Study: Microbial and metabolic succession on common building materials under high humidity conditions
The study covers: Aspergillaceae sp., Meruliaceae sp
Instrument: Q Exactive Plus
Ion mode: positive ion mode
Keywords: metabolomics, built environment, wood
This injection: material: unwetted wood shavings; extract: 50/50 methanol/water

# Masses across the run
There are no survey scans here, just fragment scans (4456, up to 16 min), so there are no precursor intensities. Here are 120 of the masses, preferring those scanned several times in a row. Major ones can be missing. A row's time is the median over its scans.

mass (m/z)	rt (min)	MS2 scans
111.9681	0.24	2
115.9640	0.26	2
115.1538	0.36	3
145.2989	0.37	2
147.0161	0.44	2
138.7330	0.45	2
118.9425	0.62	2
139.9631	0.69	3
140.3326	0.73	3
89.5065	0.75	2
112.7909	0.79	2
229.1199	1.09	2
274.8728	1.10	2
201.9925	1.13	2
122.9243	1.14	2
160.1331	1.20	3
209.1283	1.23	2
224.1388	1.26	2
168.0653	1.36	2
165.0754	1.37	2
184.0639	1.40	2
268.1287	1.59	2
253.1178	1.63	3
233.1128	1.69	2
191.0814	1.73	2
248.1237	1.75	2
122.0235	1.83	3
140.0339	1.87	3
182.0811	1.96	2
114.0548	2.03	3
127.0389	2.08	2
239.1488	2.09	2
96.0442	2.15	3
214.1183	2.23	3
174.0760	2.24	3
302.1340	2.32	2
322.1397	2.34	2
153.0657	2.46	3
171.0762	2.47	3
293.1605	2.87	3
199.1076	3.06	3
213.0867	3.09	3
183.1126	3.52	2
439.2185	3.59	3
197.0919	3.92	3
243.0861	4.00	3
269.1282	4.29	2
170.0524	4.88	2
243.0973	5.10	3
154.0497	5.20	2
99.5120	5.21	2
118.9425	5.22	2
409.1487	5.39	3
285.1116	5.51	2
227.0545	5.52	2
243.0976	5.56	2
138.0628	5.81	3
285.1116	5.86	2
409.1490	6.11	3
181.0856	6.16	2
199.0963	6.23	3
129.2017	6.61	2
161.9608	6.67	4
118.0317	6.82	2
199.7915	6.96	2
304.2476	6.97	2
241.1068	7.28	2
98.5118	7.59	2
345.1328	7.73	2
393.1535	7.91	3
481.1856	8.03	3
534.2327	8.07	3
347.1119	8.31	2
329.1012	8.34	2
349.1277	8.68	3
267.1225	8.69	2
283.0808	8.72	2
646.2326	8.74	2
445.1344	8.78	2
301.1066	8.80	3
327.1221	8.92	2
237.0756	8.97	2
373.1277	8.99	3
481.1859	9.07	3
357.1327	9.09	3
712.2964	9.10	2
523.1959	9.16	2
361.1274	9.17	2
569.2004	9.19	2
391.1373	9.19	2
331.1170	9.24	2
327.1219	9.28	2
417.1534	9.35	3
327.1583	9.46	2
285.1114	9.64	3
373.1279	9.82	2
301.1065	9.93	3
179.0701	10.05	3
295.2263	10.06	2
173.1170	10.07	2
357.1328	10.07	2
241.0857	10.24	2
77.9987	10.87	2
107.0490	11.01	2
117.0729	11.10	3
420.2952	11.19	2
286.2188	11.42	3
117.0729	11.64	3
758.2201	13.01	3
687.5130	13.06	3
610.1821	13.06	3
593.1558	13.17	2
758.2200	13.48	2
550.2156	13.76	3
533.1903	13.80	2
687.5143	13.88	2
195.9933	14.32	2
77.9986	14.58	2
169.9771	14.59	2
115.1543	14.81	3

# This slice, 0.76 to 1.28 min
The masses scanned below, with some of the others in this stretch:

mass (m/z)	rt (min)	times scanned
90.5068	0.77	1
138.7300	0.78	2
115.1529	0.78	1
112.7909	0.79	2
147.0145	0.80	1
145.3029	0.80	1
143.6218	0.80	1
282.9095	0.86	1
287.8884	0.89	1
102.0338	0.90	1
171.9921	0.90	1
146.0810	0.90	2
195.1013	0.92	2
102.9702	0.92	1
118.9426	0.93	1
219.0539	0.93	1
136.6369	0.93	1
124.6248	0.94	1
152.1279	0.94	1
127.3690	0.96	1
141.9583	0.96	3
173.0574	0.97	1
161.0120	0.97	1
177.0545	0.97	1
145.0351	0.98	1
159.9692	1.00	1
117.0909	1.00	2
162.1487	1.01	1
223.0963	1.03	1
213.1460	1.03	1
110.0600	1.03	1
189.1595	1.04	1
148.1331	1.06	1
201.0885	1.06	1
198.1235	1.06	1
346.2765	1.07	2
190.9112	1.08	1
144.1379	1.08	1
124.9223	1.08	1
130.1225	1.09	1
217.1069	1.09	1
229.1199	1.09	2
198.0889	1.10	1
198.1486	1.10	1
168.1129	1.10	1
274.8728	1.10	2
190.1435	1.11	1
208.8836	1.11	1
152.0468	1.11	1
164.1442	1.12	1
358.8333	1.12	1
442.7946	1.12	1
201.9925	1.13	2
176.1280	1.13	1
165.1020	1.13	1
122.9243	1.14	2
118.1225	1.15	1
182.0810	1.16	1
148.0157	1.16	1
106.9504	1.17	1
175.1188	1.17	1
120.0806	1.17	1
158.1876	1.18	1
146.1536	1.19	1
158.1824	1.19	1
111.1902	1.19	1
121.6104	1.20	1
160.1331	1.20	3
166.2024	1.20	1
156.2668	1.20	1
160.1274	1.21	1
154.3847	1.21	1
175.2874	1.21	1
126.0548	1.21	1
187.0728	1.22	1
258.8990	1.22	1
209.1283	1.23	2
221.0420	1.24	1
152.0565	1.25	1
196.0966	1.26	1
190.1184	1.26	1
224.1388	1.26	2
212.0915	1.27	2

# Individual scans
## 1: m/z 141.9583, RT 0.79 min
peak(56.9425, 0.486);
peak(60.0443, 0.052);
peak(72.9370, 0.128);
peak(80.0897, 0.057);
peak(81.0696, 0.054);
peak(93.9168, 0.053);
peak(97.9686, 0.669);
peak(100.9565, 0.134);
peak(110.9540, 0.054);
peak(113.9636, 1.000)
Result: Reads as inorganic or metal-containing ion.

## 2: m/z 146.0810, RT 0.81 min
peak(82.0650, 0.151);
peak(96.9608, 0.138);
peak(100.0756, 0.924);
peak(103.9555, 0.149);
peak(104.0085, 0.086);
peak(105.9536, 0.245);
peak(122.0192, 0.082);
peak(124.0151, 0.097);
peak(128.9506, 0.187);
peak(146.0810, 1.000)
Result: Ion C6H12NO3+, likely [M+H]+ of C6H11NO3; structure open. Class: Carboxylic acids and derivatives.
Ranked candidates for C6H11NO3 [M+H]+: CN1CC(O)CC1C(=O)O, p=4%; O=C(O)C1CCC(O)CN1, p=4%; O=C(O)C1CC(O)CCN1, p=3%; other, p=89%
Fragment ions: m/z 82.0650 C5H8N+; m/z 100.0756 C5H10NO+; m/z 146.0810 C6H12NO3+ precursor

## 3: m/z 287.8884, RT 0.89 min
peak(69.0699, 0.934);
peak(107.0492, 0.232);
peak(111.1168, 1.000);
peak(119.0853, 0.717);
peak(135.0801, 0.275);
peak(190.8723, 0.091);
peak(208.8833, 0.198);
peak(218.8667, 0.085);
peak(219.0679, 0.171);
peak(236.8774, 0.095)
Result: Reads as inorganic or metal-containing ion. A better scan would help confirm this.

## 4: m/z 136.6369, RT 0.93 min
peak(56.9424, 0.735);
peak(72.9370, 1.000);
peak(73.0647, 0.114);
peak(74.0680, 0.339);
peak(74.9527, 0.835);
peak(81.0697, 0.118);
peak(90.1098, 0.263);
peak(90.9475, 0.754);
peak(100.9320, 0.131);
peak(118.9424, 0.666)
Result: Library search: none. No formula scored well.

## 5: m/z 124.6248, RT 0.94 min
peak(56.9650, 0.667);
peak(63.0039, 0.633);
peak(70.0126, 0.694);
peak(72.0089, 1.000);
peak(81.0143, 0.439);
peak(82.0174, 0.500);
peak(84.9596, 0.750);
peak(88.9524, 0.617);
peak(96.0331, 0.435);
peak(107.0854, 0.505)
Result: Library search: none. No formula scored well.

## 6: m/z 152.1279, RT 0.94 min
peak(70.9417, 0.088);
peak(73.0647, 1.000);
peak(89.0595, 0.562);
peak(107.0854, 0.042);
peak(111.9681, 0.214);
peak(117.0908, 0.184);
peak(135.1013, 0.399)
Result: [M+NH4]+ of C6H14O3; a weak lead is 2-(2-Ethoxyethoxy)ethanol, CCOCCOCCO or something close to it. Class: Organooxygen compounds.
Ranked candidates for C6H14O3 [M+NH4]+: 2-(2-Ethoxyethoxy)ethanol, CCOCCOCCO, p=39%; other, p=61%
Fragment ions: m/z 73.0647 C4H9O+; m/z 89.0595 C4H9O2+; m/z 117.0908 C6H13O2+; m/z 135.1013 C6H15O3+

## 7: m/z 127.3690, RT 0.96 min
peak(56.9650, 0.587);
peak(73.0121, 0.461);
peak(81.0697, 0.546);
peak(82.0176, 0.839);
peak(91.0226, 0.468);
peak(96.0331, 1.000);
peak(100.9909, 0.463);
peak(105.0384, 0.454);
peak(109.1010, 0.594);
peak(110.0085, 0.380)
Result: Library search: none. No formula scored well.

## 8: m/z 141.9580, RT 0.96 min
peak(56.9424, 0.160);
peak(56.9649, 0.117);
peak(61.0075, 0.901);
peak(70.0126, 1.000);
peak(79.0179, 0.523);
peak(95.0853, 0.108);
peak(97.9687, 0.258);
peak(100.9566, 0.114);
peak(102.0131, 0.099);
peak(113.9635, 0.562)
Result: Reads as iron adduct ion (FeC3H4NO2+). A better scan would help confirm this.

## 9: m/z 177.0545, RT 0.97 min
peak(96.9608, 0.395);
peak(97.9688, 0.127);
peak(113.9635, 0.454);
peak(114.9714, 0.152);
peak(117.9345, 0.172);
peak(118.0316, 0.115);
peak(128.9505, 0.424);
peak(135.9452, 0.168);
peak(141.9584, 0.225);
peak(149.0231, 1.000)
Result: [M+H-H2O]+ of C10H10O4; best candidate, uncertain: Monoethyl phthalate, CCOC(=O)c1ccccc1C(=O)O. Some main peaks are unassigned, so the spectrum may be mixed.

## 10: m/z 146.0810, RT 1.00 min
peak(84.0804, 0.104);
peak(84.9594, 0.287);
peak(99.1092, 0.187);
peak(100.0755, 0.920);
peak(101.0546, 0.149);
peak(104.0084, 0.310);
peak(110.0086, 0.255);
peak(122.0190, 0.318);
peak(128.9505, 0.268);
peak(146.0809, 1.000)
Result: Composition C6H12NO3+; not identified further.

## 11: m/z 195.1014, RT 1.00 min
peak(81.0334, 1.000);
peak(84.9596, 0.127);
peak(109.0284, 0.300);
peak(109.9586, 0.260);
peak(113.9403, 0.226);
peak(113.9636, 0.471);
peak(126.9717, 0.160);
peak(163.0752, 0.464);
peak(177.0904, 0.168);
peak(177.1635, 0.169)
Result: Ion C11H15O3+, likely [M+H]+ of C11H14O3; structure open.
Fragment ions: m/z 81.0334 C5H5O+; m/z 109.0284 C6H5O2+; m/z 163.0752 C10H11O2+; m/z 177.0904 C11H13O2+

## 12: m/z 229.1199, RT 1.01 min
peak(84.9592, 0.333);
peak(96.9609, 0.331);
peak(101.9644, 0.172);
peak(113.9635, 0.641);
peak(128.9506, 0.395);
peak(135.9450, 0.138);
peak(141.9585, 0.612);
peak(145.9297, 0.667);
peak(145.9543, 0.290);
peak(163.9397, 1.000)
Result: Tentative composition C10H22KO3+. This ion alone may not settle the call. Some main peaks are unassigned, so the spectrum may be mixed.

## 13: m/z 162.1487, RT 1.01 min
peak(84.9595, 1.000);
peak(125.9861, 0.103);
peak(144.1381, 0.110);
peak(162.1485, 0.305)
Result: Tentative composition C8H20NO2+. This ion alone may not settle the call. Some main peaks are unassigned, so the spectrum may be mixed.

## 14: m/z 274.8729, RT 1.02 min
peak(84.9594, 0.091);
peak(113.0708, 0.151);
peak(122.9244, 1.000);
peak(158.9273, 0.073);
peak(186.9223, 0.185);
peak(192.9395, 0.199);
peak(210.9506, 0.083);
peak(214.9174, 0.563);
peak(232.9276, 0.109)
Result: Reads as inorganic or metal-containing ion.

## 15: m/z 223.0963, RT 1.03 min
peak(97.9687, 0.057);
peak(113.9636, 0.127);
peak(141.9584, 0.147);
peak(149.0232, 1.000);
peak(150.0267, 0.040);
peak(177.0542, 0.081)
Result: Likely Diethyl phthalate, CCOC(=O)c1ccccc1C(=O)OCC or a close isomer (C12H14O4, [M+H]+). Class: Benzene and substituted derivatives.
Ranked candidates for C12H14O4 [M+H]+: Diethyl phthalate, CCOC(=O)c1ccccc1C(=O)OCC, p=48%; other, p=52%
Fragment ions: m/z 149.0232 C8H5O3+; m/z 177.0542 C10H9O3+

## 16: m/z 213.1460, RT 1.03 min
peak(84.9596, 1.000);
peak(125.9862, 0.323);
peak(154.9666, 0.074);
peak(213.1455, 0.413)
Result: Tentative composition C10H22NaO3+. This ion alone may not settle the call. Some main peaks are unassigned, so the spectrum may be mixed.

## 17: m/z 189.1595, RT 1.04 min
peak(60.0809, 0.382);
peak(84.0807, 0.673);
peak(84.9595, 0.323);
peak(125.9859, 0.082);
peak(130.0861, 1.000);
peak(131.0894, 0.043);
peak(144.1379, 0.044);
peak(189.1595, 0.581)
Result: [M+H]+ of Nepsilon,nepsilon,nepsilon-trimethyllysine (C9H20N2O2); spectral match. C[N+](C)(C)CCCCC(N)C(=O)[O-] A positional isomer or stereoisomer could give the same spectrum. Class: Organic acids and derivatives > Carboxylic acids and derivatives.
Fragment ions: m/z 60.0809 C3H10N+ protonated trimethylamine; m/z 84.0807 C5H10N+; m/z 130.0861 C6H12NO2+; m/z 144.1379 C8H18NO+; m/z 189.1595 C9H21N2O2+ precursor

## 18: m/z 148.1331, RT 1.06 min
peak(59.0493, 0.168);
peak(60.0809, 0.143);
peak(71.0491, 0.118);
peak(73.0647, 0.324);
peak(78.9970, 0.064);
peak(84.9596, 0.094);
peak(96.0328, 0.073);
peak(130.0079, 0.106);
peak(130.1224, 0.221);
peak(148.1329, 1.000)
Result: Ion C7H18NO2+, likely [M+H]+ of C7H17NO2; structure open.
Fragment ions: m/z 59.0493 C3H7O+; m/z 60.0809 C3H10N+; m/z 71.0491 C4H7O+; m/z 73.0647 C4H9O+; m/z 130.1224 C7H16NO+; m/z 148.1329 C7H18NO2+ precursor

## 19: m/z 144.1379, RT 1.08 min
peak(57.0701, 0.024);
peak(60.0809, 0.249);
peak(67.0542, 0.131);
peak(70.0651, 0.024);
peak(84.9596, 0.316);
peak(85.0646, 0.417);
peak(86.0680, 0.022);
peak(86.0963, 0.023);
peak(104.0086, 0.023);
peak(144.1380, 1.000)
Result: Composition C8H18NO+; not identified further.
Ranked candidates for C8H18NO [M]+: trimethyl(5-oxopentyl)azanium, C[N+](C)(C)CCCCC=O, p=6%; N,N,N-trimethyl-N-(4-oxopentyl)ammonium, CC(=O)CCC[N+](C)(C)C, p=6%; CC(CC=O)C[N+](C)(C)C (in silico), p=3%; other, p=85%
Fragment ions: m/z 57.0701 C4H9+; m/z 60.0809 C3H10N+; m/z 67.0542 C5H7+; m/z 70.0651 C4H8N+; m/z 85.0646 C5H9O+; m/z 86.0963 C5H12N+; m/z 144.1380 C8H18NO+ precursor

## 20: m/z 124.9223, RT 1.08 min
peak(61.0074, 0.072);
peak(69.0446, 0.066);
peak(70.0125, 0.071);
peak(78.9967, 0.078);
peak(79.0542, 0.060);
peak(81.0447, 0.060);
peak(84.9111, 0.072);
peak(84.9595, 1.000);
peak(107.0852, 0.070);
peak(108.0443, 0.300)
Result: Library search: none. No formula scored well.

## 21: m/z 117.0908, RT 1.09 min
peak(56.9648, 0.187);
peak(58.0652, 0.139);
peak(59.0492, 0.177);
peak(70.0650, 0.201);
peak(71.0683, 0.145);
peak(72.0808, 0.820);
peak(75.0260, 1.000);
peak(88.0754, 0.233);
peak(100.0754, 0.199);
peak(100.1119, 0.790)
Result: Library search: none. No formula scored well. Fragments with one fitting formula: 88.0754 C4H10NO+, 72.0808 C4H10N+, 70.0650 C4H8N+, 59.0492 C3H7O+, 58.0652 C3H8N+. Commonly read as 70.0650 (proline immonium), though other structures fit.

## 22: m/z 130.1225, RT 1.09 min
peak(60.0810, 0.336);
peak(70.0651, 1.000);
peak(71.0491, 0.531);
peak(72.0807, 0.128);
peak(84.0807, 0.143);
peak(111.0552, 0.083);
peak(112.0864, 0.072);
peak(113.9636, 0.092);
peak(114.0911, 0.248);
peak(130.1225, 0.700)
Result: Elutes with scan 18, and the two masses fit one molecule, C7H17NO2, as [M+H]+ there and [M+H-H2O]+ here. The ion is then C7H16NO+.
Fragment ions: m/z 60.0810 C3H10N+; m/z 70.0651 C4H8N+; m/z 71.0491 C4H7O+; m/z 72.0807 C4H10N+; m/z 84.0807 C5H10N+; m/z 114.0911 C6H12NO+; m/z 130.1225 C7H16NO+ precursor

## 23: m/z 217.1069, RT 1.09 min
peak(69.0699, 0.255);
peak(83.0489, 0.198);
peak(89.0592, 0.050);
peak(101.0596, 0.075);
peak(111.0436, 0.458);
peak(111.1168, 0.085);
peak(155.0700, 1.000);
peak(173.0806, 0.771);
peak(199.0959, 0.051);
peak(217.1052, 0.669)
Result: [M+H]+ of C10H16O5; a weak lead is Lactone G (AA-DEG), O=C1CCCCC(=O)OCCOCCO1 or something close to it.
Ranked candidates: Lactone G (AA-DEG), O=C1CCCCC(=O)OCCOCCO1 as [M+H]+, p=34%; bis(2-hydroxyethyl) hexanedioate, O=C(CCCCC(=O)OCCO)OCCO as [M+H-H2O]+, p=7%; 6-[2-(2-hydroxyethoxy)ethoxy]-6-oxohexanoic acid, O=C(O)CCCCC(=O)OCCOCCO as [M+H-H2O]+, p=6%; other, p=53%
Fragment ions: m/z 69.0699 C5H9+; m/z 83.0489 C5H7O+; m/z 89.0592 C4H9O2+; m/z 101.0596 C5H9O2+; m/z 111.0436 C6H7O2+; m/z 111.1168 C8H15+; m/z 155.0700 C8H11O3+; m/z 173.0806 C8H13O4+; m/z 199.0959 C10H15O4+; m/z 217.1052 C10H17O5+ precursor

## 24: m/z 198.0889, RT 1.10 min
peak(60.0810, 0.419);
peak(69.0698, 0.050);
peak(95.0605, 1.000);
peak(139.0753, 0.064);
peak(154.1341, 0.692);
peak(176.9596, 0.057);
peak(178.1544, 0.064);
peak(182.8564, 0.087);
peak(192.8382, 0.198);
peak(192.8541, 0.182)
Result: Tentative composition C8H17KNO2+. This ion alone may not settle the call.

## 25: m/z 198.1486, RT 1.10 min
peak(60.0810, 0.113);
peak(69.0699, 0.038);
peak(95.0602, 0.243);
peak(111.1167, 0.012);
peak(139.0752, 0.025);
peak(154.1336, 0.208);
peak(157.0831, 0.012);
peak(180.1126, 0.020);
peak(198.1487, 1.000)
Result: Tentative composition C11H20NO2+. The call may need more than this one scan.

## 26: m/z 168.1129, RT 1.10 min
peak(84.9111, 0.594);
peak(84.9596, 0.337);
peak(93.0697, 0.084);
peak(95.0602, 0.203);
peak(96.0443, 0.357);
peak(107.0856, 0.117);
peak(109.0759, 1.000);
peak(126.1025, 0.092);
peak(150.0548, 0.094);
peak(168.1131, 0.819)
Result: Ion C8H14N3O+, likely [M+H]+ of C8H13N3O; structure open.
Fragment ions: m/z 93.0697 C7H9+; m/z 95.0602 C5H7N2+; m/z 96.0443 C5H6NO+; m/z 109.0759 C6H9N2+; m/z 126.1025 C6H12N3+; m/z 168.1131 C8H14N3O+ precursor

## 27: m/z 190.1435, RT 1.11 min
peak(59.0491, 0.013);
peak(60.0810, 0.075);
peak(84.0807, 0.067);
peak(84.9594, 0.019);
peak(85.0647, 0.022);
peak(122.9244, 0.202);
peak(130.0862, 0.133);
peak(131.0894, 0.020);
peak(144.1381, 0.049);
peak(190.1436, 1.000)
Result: Ion C9H20NO3+, likely [M+H]+ of C9H19NO3; structure open.
Fragment ions: m/z 59.0491 C3H7O+; m/z 60.0810 C3H10N+; m/z 84.0807 C5H10N+; m/z 85.0647 C5H9O+; m/z 130.0862 C6H12NO2+; m/z 144.1381 C8H18NO+; m/z 190.1436 C9H20NO3+ precursor

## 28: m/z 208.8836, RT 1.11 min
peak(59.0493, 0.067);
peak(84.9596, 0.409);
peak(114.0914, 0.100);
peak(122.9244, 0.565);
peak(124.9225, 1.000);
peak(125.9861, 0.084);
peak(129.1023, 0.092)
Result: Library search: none. No formula scored well.

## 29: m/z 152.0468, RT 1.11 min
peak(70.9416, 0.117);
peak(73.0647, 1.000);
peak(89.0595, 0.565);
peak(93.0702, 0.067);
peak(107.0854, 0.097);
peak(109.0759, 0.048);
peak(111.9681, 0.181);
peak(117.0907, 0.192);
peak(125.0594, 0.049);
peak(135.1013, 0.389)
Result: Tentative composition C6H11KNO+. This ion alone may not settle the call.

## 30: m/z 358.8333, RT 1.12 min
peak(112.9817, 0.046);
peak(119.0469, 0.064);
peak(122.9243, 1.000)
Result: Reads as inorganic or metal-containing ion.

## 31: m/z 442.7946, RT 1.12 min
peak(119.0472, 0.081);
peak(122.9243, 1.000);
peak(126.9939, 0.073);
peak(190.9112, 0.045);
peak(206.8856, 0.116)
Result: Reads as inorganic or metal-containing ion.

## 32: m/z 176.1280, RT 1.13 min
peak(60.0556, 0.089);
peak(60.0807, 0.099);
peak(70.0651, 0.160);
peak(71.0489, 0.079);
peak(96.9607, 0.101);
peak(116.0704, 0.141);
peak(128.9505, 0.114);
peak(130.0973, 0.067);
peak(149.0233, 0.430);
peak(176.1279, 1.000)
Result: Ion C8H18NO3+, likely [M+H]+ of C8H17NO3; structure open.

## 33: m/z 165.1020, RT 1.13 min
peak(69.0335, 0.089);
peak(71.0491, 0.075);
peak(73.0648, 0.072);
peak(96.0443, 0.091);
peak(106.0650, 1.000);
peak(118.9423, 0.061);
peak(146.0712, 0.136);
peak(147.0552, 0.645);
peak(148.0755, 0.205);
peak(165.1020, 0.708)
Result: Ion C9H13N2O+, likely [M+H]+ of C9H12N2O; structure open.
Ranked candidates for C9H12N2O [M+H]+: N-[4-(aminomethyl)phenyl]acetamide, CC(=O)Nc1ccc(CN)cc1, p=13%; other, p=87%
Fragment ions: m/z 69.0335 C4H5O+; m/z 71.0491 C4H7O+; m/z 73.0648 C4H9O+; m/z 96.0443 C5H6NO+; m/z 106.0650 C7H8N+; m/z 148.0755 C9H10NO+; m/z 165.1020 C9H13N2O+ precursor

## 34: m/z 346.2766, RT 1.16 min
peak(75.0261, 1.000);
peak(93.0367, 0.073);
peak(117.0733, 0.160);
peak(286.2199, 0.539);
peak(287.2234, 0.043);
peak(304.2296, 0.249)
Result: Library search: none. Candidate ion formulas, none certain: C19H40NO2S+ 0.18. Neutral losses: C3H6 to 304.2296.

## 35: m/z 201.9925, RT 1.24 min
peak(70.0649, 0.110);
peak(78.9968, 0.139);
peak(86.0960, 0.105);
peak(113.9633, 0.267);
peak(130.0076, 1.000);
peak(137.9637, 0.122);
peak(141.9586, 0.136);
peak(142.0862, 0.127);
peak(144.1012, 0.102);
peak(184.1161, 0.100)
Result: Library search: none. No formula scored well.

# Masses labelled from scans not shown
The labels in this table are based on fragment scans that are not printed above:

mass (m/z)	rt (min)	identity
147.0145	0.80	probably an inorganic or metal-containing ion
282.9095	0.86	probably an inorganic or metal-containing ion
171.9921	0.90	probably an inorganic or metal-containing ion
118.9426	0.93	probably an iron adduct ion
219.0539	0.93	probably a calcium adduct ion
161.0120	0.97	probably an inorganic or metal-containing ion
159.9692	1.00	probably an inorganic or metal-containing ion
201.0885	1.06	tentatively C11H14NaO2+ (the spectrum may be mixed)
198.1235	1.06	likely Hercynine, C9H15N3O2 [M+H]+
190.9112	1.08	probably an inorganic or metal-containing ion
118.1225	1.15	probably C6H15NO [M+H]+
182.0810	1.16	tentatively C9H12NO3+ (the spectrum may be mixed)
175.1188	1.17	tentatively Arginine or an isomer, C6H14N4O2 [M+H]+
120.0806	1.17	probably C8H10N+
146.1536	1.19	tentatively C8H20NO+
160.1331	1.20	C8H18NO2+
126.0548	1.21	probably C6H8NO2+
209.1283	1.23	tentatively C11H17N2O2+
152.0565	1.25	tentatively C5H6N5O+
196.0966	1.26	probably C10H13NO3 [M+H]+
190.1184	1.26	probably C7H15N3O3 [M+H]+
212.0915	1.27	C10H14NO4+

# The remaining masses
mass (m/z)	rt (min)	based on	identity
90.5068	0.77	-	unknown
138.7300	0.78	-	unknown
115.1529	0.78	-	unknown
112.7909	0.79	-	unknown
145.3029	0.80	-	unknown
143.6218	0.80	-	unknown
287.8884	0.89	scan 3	probably an inorganic or metal-containing ion
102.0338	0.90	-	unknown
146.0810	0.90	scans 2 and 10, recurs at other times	probably C6H11NO3 [M+H]+ (perhaps background, or a peak's tail)
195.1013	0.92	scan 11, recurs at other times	probably C11H14O3 [M+H]+ (perhaps background, or a peak's tail)
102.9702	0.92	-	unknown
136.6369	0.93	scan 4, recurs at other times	unknown (perhaps background, or a peak's tail)
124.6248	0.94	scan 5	unknown
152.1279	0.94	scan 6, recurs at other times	tentatively 2-(2-Ethoxyethoxy)ethanol or an isomer, C6H14O3 [M+NH4]+, usually a lab contaminant (perhaps background, or a peak's tail)
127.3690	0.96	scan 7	unknown
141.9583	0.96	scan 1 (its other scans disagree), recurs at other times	probably an inorganic or metal-containing ion (perhaps background, or a peak's tail)
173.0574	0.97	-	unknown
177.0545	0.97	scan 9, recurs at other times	tentatively Monoethyl phthalate, C10H10O4 [M+H-H2O]+ (the spectrum may be mixed), usually a lab contaminant (perhaps background, or a peak's tail)
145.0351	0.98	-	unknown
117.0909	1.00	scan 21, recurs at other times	unknown (perhaps background, or a peak's tail)
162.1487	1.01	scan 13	tentatively C8H20NO2+ (the spectrum may be mixed)
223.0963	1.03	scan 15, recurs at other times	likely Diethyl phthalate or an isomer, C12H14O4 [M+H]+, usually a lab contaminant (perhaps background, or a peak's tail)
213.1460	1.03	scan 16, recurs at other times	tentatively C10H22NaO3+ (the spectrum may be mixed) (perhaps background, or a peak's tail)
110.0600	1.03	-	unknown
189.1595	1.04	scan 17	putatively Nepsilon,nepsilon,nepsilon-trimethyllysine, C9H20N2O2 [M+H]+
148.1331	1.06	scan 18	probably C7H17NO2 [M+H]+
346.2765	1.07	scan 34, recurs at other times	unknown (perhaps background, or a peak's tail)
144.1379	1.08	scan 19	C8H18NO+
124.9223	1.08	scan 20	unknown
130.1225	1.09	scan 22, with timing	probably [M+H-H2O]+ of the molecule that gives 148.1331 (C7H17NO2)
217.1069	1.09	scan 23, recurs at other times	tentatively Lactone G (AA-DEG) or an isomer, C10H16O5 [M+H]+, usually a lab contaminant (perhaps background, or a peak's tail)
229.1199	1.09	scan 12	tentatively C10H22KO3+ (the spectrum may be mixed)
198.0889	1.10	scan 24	tentatively C8H17KNO2+
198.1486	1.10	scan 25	tentatively C11H20NO2+
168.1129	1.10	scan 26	probably C8H13N3O [M+H]+
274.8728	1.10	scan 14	probably an inorganic or metal-containing ion
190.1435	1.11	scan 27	probably C9H19NO3 [M+H]+
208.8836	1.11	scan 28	unknown
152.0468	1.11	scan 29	tentatively C6H11KNO+
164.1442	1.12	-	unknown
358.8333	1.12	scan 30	probably an inorganic or metal-containing ion
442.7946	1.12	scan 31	probably an inorganic or metal-containing ion
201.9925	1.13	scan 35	unknown
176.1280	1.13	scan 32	probably C8H17NO3 [M+H]+
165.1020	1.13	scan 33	probably C9H12N2O [M+H]+
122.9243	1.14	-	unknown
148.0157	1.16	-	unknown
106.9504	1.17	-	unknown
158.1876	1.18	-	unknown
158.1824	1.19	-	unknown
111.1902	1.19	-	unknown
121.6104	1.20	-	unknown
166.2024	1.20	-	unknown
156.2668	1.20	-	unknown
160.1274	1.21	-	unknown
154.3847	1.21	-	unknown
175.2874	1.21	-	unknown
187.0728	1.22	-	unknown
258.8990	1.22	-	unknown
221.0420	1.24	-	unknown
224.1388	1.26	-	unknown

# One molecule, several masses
- At 1.06 min, 2 masses probably come from one molecule, C7H17NO2: 148.1331 [M+H]+ and 130.1225 [M+H-H2O]+.